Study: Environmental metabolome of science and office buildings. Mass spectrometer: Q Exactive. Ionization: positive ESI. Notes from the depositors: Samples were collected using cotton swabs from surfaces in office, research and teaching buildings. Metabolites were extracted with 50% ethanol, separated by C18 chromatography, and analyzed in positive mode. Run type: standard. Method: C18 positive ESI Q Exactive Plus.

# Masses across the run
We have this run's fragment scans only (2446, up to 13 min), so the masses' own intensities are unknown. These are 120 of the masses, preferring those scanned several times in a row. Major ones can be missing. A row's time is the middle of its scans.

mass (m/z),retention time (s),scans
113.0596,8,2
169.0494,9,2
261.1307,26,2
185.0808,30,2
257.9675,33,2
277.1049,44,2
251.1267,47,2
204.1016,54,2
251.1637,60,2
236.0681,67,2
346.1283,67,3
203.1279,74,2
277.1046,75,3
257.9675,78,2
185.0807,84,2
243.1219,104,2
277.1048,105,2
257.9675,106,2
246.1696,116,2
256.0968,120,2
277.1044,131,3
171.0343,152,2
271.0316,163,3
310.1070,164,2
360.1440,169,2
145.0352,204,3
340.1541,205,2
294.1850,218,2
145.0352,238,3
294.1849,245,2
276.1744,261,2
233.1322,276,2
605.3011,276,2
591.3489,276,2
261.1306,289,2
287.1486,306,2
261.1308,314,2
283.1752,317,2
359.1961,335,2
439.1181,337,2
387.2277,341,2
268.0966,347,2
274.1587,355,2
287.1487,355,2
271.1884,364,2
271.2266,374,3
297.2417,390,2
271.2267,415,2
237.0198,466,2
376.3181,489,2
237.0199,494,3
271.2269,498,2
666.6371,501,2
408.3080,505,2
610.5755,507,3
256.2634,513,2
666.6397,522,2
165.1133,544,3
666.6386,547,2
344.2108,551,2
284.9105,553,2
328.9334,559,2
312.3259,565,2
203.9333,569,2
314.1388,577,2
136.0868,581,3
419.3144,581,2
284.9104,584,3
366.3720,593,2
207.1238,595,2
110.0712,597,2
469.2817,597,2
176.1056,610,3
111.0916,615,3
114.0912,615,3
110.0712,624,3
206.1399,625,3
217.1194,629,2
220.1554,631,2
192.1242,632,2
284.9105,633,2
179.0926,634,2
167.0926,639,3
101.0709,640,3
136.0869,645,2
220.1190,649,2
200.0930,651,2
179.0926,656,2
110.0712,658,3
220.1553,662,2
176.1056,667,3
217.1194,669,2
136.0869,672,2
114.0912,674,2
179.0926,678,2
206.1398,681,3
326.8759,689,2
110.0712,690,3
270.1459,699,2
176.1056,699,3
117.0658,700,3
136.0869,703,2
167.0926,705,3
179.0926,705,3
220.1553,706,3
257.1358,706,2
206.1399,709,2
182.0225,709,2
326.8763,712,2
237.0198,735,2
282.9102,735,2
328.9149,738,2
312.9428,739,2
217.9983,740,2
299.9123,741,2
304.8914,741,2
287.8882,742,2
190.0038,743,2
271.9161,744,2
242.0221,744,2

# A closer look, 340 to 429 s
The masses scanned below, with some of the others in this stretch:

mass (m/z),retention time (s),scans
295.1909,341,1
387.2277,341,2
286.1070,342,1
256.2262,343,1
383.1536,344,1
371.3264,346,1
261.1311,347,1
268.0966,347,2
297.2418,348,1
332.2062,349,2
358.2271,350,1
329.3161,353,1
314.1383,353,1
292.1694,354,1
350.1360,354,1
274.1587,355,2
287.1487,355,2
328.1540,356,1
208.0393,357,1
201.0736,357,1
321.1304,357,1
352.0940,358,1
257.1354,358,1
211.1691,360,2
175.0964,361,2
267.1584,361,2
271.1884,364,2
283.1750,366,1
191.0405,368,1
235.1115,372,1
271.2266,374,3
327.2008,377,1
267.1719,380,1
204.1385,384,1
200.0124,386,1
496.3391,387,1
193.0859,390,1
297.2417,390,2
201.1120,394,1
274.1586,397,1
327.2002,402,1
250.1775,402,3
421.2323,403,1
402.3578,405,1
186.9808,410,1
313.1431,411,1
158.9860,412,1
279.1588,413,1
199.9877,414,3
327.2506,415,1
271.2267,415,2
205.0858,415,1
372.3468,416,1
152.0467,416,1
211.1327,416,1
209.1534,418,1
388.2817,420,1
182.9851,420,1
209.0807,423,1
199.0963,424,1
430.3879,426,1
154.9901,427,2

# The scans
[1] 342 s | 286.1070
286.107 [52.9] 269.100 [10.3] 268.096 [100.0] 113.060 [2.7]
Tentatively Coumarin 343, O=C(O)c1cc2cc3c4c(c2oc1=O)CCCN4CCC3 or a related isomer (C16H15NO4, [M+H]+). Confidence 0.53.
Candidates for C16H15NO4 [M+H]+, with the chance of each:
  Coumarin 343, O=C(O)c1cc2cc3c4c(c2oc1=O)CCCN4CCC3: 0.48
  none of these: 0.52
Peaks:
  286.107 = precursor
  268.096 = C16H14NO3+ (loss of H2O)

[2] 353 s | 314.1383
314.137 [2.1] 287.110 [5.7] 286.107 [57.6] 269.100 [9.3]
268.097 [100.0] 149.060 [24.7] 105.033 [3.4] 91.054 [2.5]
Likely Coumarin 314, CCOC(=O)c1cc2cc3c4c(c2oc1=O)CCCN4CCC3 (C18H19NO4, [M+H]+). Confidence 0.79. Likely class: Coumarins and derivatives.
Candidates for C18H19NO4 [M+H]+, with the chance of each:
  Coumarin 314, CCOC(=O)c1cc2cc3c4c(c2oc1=O)CCCN4CCC3: 0.79
  none of these: 0.21
Peaks:
  314.137 = precursor
  286.107 = C16H16NO4+ (loss of C2H4)
  268.097 = C16H14NO3+ (loss of C2H6O)
  149.060 = C9H9O2+ (loss of C9H11NO2)

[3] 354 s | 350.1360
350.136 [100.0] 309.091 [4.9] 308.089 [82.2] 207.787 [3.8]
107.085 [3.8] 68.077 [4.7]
Tentative composition C19H21NNaO4+. This scan alone may not settle the call. Confidence 0.73.
Peaks:
  350.136 = precursor
  308.089 = C16H15NNaO4+ (loss of C3H6)
  107.085 = C8H11+

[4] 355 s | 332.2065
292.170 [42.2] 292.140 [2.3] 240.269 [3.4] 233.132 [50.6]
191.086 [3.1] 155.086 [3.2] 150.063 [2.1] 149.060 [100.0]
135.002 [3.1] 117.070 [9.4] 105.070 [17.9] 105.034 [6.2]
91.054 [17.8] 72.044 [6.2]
Tentative composition C16H30NO6+. The call may need more than this one scan. Confidence 0.73.
Peaks:
  149.060 = C9H9O2+
  117.070 = C9H9+
  105.070 = C8H9+
  105.034 = C7H5O+
  91.054 = C7H7+
  72.044 = C3H6NO+

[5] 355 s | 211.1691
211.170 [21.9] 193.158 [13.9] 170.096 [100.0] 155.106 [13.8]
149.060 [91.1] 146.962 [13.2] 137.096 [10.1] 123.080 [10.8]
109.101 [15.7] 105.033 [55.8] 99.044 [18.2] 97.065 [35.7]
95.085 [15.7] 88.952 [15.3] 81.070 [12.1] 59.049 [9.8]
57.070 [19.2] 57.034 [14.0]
Ion C13H23O2+, likely [M+H]+ of C13H22O2; structure open.

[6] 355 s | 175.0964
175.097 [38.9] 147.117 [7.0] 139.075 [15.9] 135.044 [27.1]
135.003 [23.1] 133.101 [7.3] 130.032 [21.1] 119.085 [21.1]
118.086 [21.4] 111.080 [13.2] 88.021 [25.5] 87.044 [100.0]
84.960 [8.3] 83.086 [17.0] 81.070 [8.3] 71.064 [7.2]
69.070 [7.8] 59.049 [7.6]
Ion C8H15O4+, likely [M+H]+ of C8H14O4; structure open. Confidence 0.75.
Peaks:
  175.097 = precursor
  139.075 = C8H11O2+ (loss of 2 H2O)
  111.080 = C7H11O+ (loss of CH2O2 + H2O)
  87.044 = C4H7O2+ (loss of C4H8O2)
  83.086 = C6H11+ (loss of C2H4O4)
  81.070 = C6H9+ (loss of C2H6O4)
  69.070 = C5H9+ (loss of C3H6O4)
  59.049 = C3H7O+ (loss of C5H8O3)

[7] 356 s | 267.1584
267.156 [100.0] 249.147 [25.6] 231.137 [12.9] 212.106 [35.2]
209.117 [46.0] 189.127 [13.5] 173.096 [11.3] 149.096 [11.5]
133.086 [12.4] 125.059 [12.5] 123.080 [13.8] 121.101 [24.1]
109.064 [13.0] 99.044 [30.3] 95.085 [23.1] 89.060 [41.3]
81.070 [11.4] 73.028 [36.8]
Ranked ion formulas (unconfirmed): C15H23O4+ 0.88. Assuming C15H23O4+: peaks explained: 249.147 C15H21O3+, 231.137 C15H19O2+, 209.117 C12H17O3+, 189.127 C13H17O+, 173.096 C12H13O+, 149.096 C10H13O+, 125.059 C7H9O2+, 123.080 C8H11O+, 121.101 C9H13+, 109.064 C7H9O+, 99.044 C5H7O2+, 95.085 C7H11+, 81.070 C6H9+, 73.028 C3H5O2+. Neutral losses: H2O to 249.147, 2 H2O to 231.137, C6H10O4 to 121.101.

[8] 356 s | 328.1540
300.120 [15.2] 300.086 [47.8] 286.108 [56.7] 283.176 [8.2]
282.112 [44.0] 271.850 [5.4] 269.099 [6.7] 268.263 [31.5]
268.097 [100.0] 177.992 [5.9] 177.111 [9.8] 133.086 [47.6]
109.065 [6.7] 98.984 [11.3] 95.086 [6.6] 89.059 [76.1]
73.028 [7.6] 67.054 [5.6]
Tentative composition C19H22NO4+. This ion alone may not settle the call. Confidence 0.70.
Peaks:
  286.108 = C16H16NO4+ (loss of C3H6)
  282.112 = C17H16NO3+ (loss of C2H6O)
  268.097 = C16H14NO3+ (loss of C3H8O)
  109.065 = C7H9O+
  95.086 = C7H11+
  73.028 = C3H5O2+
  67.054 = C5H7+

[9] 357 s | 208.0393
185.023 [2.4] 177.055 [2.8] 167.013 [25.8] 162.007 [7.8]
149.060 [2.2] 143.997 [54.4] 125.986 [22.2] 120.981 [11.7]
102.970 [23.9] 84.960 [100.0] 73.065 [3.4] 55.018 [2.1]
Reads as calcium adduct ion (CaC7H10N3O2+). Confidence 0.63.

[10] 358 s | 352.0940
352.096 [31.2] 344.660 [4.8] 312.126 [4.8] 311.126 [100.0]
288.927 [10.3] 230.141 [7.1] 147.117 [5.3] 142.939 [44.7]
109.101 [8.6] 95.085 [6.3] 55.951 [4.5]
Appears at about the same time as scan 2, and the two masses fit one molecule, C18H19NO4, as [M+H]+ there and [M+K]+ here. So this ion is probably C18H19KNO4+.

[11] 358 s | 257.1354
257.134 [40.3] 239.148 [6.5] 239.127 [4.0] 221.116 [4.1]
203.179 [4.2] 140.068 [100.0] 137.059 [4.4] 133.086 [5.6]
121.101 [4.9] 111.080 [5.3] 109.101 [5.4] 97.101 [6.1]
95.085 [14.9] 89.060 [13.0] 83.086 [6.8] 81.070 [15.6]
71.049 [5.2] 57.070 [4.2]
Fragments with one fitting formula: 133.086 C6H13O3+, 97.101 C7H13+, 95.085 C7H11+, 89.060 C4H9O2+, 83.086 C6H11+, 81.070 C6H9+, 71.049 C4H7O+.

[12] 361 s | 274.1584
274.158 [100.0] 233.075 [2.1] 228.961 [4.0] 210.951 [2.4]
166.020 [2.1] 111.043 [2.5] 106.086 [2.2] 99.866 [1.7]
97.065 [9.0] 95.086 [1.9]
Fragments with one fitting formula: 106.086 C4H12NO2+, 97.065 C6H9O+, 95.086 C7H11+.

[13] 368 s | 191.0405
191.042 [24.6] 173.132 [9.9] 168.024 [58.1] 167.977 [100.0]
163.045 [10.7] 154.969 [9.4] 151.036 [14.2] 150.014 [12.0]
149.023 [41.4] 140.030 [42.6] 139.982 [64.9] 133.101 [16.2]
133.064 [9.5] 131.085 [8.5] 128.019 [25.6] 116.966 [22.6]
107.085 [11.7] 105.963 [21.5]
Neutral losses: CO to 163.045.

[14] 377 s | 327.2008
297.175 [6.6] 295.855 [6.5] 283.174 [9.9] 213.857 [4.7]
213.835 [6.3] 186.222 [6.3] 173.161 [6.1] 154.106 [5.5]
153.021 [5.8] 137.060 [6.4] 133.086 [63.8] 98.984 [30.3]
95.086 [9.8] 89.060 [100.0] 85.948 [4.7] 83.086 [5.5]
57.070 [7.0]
[M+H]+ of C14H30O8: heptaethylene glycol, OCCOCCOCCOCCOCCOCCOCCO, or an isomer much like it. Confidence 0.90.
Candidates for C14H30O8 [M+H]+, with the chance of each:
  heptaethylene glycol, OCCOCCOCCOCCOCCOCCOCCO: 0.46
  none of these: 0.54
Peaks:
  283.174 = C12H27O7+ (loss of C2H4O)
  137.060 = C8H9O2+
  133.086 = C6H13O3+ (loss of C8H18O5)
  95.086 = C7H11+
  89.060 = C4H9O2+
  83.086 = C6H11+
  57.070 = C4H9+

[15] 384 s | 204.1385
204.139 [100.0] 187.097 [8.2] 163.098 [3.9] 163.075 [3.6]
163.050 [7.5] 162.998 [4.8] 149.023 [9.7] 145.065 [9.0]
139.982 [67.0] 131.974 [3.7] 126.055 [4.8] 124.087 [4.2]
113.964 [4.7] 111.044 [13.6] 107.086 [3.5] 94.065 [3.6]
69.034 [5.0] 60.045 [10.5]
Neutral losses: C3H9N to 145.065. Fragments with one fitting formula: 163.098 C8H11N4+, 107.086 C8H11+, 94.065 C6H8N+, 69.034 C4H5O+, 60.045 C2H6NO+.

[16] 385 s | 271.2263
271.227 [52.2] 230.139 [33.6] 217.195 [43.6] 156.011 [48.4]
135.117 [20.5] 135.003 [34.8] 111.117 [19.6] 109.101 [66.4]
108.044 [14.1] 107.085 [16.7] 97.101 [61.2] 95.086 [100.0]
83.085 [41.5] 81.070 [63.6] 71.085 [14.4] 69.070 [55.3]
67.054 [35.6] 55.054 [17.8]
Ion formula C16H31O3+; adduct and structure open. Confidence 0.98.
Peaks:
  271.227 = precursor
  217.195 = C16H25+ (loss of 3 H2O)
  135.117 = C10H15+
  111.117 = C8H15+ (loss of C8H16O3)
  109.101 = C8H13+ (loss of C8H18O3)
  107.085 = C8H11+
  97.101 = C7H13+ (loss of C9H18O3)
  95.086 = C7H11+ (loss of C9H20O3)
  83.085 = C6H11+ (loss of C10H20O3)
  81.070 = C6H9+ (loss of C10H22O3)
  71.085 = C5H11+
  69.070 = C5H9+
  67.054 = C5H7+
  55.054 = C4H7+

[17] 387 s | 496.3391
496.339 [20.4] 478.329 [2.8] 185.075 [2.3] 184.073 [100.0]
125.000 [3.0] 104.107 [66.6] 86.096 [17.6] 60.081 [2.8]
LPC 16:0, C24H50NO7P, [M+H]+; lysophosphatidylcholine by its class-specific fragments.
Peaks:
  496.339 = precursor
  184.073 = C5H15NO4P+
  104.107 = C5H14NO+
  86.096 = C5H12N+

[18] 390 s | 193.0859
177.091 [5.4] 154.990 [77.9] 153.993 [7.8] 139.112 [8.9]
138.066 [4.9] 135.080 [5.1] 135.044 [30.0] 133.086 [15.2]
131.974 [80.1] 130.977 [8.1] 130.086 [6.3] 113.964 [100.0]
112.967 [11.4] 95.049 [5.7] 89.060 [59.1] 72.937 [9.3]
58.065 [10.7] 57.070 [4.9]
Tentative composition C11H13O3+. Some main peaks are unassigned, so the spectrum may be mixed.

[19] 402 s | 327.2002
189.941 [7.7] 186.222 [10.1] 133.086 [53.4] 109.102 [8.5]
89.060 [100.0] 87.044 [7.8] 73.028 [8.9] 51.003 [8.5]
[M+H]+ of C14H30O8: heptaethylene glycol, OCCOCCOCCOCCOCCOCCOCCO. Confidence 0.96. Likely class: Organooxygen compounds.
Candidates for C14H30O8 [M+H]+, with the chance of each:
  heptaethylene glycol, OCCOCCOCCOCCOCCOCCOCCO: 0.96
  none of these: 0.04
Peaks:
  133.086 = C6H13O3+ (*CCOCCOCCO)
  109.102 = C8H13+
  89.060 = C4H9O2+ (*CCOCCO)
  87.044 = C4H7O2+
  73.028 = C3H5O2+

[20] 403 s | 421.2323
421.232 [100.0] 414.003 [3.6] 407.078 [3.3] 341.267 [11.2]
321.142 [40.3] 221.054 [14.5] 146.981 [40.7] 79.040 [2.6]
Ion C18H39NaO7P+, likely [M+Na]+ of C18H39O7P; structure open. Confidence 0.97.
Candidates for C18H39O7P [M+Na]+, with the chance of each:
  Tri(butoxyethyl)phosphate, CCCCOCCOP(=O)(OCCOCCCC)OCCOCCCC: 0.17
  none of these: 0.83
Peaks:
  421.232 = precursor
  341.267 = C18H38NaO4+ (loss of HPO3)
  221.054 = C6H15NaO5P+
  146.981 = C2H5NaO4P+

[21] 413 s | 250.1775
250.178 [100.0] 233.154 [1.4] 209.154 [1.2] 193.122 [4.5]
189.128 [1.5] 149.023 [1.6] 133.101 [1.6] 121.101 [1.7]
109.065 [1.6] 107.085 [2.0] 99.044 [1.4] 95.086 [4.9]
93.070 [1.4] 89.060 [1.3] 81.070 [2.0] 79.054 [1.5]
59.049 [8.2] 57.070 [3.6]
Ion formula C13H25NNaO2+; adduct and structure open. This ion alone may not settle the call. Confidence 0.95.
Peaks:
  250.178 = precursor
  209.154 = C13H21O2+
  133.101 = C10H13+
  121.101 = C9H13+
  109.065 = C7H9O+
  107.085 = C8H11+
  99.044 = C5H7O2+ (loss of C8H18NNa)
  95.086 = C7H11+ (loss of C6H14NNaO2)
  93.070 = C7H9+
  81.070 = C6H9+ (loss of C7H16NNaO2)
  79.054 = C6H7+
  59.049 = C3H7O+ (loss of C10H18NNaO)
  57.070 = C4H9+ (loss of C9H16NNaO2)

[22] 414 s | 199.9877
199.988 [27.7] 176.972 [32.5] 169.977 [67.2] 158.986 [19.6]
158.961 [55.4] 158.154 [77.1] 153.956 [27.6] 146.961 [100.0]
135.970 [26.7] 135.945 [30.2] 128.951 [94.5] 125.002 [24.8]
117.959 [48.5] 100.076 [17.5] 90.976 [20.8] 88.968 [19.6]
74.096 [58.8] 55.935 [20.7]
Reads as iron adduct ion (FeC5H8N2O3+). Confidence 0.93.

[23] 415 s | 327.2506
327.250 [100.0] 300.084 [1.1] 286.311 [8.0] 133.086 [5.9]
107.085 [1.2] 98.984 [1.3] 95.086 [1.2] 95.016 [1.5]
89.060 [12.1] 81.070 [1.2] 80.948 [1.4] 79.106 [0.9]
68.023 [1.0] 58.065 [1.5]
Tentative composition C17H36NaO4+. Confidence 0.61.
Peaks:
  327.250 = precursor
  107.085 = C8H11+
  95.086 = C7H11+
  81.070 = C6H9+

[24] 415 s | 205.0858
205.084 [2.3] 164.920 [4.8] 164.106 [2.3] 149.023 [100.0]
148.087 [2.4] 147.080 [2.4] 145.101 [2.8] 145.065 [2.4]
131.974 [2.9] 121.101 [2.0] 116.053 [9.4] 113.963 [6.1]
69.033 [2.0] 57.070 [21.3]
Ion formula C12H13O3+; adduct and structure open. Confidence 0.99.
Candidates for C12H14O4 [M+H-H2O]+, with the chance of each:
  Diethyl phthalate, CCOC(=O)c1ccccc1C(=O)OCC: 0.11
  Monobutyl phthalate, CCCCOC(=O)c1ccccc1C(=O)O: 0.11
  none of these: 0.78
Peaks:
  205.084 = precursor
  149.023 = C8H5O3+ (loss of C4H8)
  57.070 = C4H9+ (loss of C8H4O3)

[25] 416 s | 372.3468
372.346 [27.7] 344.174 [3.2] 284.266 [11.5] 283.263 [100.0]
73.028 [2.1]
Likely 2-hexadecanoyloxyethyl-(2-hydroxyethyl)-dimethylazanium, CCCCCCCCCCCCCCCC(=O)OCC[N+](C)(C)CCO or a close isomer (C22H46NO3, [M]+). Confidence 0.82.
Peaks:
  372.346 = precursor
  283.263 = C18H35O2+ (loss of C4H11NO)

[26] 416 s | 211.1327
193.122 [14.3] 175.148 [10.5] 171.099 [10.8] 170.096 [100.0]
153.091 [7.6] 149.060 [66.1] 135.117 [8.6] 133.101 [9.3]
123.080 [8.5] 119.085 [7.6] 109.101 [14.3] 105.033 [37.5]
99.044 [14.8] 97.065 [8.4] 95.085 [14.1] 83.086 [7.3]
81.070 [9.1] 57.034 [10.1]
Ion C12H19O3+, likely [M+H]+ of C12H18O3; structure open. Confidence 0.89.
Peaks:
  193.122 = C12H17O2+ (loss of H2O)
  153.091 = C9H13O2+ (loss of C3H6O)
  149.060 = C9H9O2+
  135.117 = C10H15+ (loss of C2H4O3)
  133.101 = C10H13+ (loss of C2H6O3)
  123.080 = C8H11O+ (loss of C4H8O2)
  119.085 = C9H11+ (loss of C3H8O3)
  109.101 = C8H13+ (loss of C4H6O3)
  105.033 = C7H5O+
  99.044 = C5H7O2+ (loss of C7H12O)
  97.065 = C6H9O+ (loss of C6H10O2)
  95.085 = C7H11+ (loss of C5H8O3)
  83.086 = C6H11+ (loss of C6H8O3)
  81.070 = C6H9+ (loss of C6H10O3)
  57.034 = C3H5O+ (loss of C9H14O2)

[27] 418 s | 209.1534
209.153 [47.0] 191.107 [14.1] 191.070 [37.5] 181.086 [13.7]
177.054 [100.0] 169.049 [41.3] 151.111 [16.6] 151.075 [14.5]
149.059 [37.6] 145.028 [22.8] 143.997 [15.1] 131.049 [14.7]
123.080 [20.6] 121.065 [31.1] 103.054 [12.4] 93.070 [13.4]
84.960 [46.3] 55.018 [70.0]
Ion C13H21O2+, likely [M+H]+ of C13H20O2; structure open.

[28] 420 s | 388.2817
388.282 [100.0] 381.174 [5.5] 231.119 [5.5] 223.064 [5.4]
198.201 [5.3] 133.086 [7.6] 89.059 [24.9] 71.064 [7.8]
Likely siloxane background ion. This scan alone may not settle the call. Confidence 0.93.

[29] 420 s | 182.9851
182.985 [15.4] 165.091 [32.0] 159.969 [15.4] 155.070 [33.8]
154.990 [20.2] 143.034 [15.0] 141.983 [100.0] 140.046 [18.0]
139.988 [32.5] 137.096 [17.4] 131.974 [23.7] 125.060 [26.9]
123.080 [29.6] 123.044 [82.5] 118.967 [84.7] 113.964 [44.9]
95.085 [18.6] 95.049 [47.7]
Likely inorganic or metal-containing ion. This scan alone may not settle the call. Confidence 0.78.

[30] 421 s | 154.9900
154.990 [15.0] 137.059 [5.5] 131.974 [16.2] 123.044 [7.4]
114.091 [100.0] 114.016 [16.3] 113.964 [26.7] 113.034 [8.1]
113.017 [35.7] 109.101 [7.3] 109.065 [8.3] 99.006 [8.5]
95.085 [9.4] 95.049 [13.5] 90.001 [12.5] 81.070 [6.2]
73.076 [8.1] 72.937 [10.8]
Likely inorganic or metal-containing ion. This scan alone may not settle the call. Confidence 0.78.

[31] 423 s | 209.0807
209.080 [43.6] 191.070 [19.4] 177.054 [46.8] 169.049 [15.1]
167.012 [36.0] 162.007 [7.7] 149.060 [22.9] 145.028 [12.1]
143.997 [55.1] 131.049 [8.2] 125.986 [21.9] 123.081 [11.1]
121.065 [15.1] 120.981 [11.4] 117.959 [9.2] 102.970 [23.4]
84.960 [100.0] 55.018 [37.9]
Ion formula C11H13O4+; adduct and structure open.

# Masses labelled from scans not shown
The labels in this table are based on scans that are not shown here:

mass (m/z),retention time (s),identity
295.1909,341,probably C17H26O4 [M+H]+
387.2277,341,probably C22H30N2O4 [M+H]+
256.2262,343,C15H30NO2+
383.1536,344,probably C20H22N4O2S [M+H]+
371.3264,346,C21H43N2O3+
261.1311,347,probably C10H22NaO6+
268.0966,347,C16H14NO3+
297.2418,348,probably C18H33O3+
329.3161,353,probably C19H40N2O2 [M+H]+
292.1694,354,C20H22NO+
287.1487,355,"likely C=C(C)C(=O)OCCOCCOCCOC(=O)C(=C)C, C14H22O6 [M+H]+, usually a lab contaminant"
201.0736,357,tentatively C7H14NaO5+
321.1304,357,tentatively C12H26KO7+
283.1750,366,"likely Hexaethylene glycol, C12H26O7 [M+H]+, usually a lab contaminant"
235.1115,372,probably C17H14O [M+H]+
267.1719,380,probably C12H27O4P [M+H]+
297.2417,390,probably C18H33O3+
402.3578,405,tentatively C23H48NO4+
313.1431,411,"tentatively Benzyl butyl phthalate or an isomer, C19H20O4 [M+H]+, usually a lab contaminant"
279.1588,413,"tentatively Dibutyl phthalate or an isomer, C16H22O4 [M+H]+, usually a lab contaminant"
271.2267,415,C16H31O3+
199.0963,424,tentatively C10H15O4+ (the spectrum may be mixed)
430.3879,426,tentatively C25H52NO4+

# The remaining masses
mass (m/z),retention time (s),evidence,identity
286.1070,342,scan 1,"tentatively Coumarin 343 or an isomer, C16H15NO4 [M+H]+, usually a lab contaminant"
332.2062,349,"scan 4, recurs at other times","tentatively C16H30NO6+ (perhaps background, or a peak's tail)"
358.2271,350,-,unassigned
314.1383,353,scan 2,"likely Coumarin 314, C18H19NO4 [M+H]+, usually a lab contaminant"
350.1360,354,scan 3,tentatively C19H21NNaO4+
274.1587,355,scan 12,unassigned
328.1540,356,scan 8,tentatively C19H22NO4+
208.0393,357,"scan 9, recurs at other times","probably a calcium adduct ion (perhaps background, or a peak's tail)"
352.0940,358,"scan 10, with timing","probably [M+K]+ of the molecule that gives 314.1383 (likely Coumarin 314), usually a lab contaminant"
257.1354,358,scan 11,unassigned
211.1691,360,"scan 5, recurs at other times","probably C13H22O2 [M+H]+ (perhaps background, or a peak's tail)"
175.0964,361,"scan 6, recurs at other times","probably C8H14O4 [M+H]+ (perhaps background, or a peak's tail)"
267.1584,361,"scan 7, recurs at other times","unassigned (perhaps background, or a peak's tail)"
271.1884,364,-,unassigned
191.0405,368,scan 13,unassigned
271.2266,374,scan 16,C16H31O3+
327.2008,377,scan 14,"heptaethylene glycol or an isomer, C14H30O8 [M+H]+, usually a lab contaminant"
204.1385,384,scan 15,unassigned
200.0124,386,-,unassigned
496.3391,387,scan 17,"LPC 16:0, C24H50NO7P [M+H]+"
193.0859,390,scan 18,tentatively C11H13O3+ (the spectrum may be mixed)
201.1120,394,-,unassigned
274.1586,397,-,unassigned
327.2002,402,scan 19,"heptaethylene glycol, C14H30O8 [M+H]+, usually a lab contaminant"
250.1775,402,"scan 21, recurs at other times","probably C13H25NNaO2+ (perhaps background, or a peak's tail)"
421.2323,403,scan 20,probably C18H39O7P [M+Na]+
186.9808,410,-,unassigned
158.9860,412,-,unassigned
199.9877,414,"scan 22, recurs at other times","probably an iron adduct ion (perhaps background, or a peak's tail)"
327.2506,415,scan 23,tentatively C17H36NaO4+
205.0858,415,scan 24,C12H13O3+
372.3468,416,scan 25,"likely 2-hexadecanoyloxyethyl-(2-hydroxyethyl)-dimethylazanium or an isomer, C22H46NO3 [M]+"
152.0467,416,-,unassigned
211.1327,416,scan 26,probably C12H18O3 [M+H]+
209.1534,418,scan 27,probably C13H20O2 [M+H]+
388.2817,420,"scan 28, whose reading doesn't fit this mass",unassigned
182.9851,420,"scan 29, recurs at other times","probably an inorganic or metal-containing ion (perhaps background, or a peak's tail)"
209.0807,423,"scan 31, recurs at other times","probably C11H13O4+ (perhaps background, or a peak's tail)"
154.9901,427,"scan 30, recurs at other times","probably an inorganic or metal-containing ion (perhaps background, or a peak's tail)"

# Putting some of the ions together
- At 353 s, 2 masses probably come from one molecule, likely Coumarin 314 (C18H19NO4), usually a lab contaminant: 314.1383 [M+H]+ and 352.0940 [M+K]+.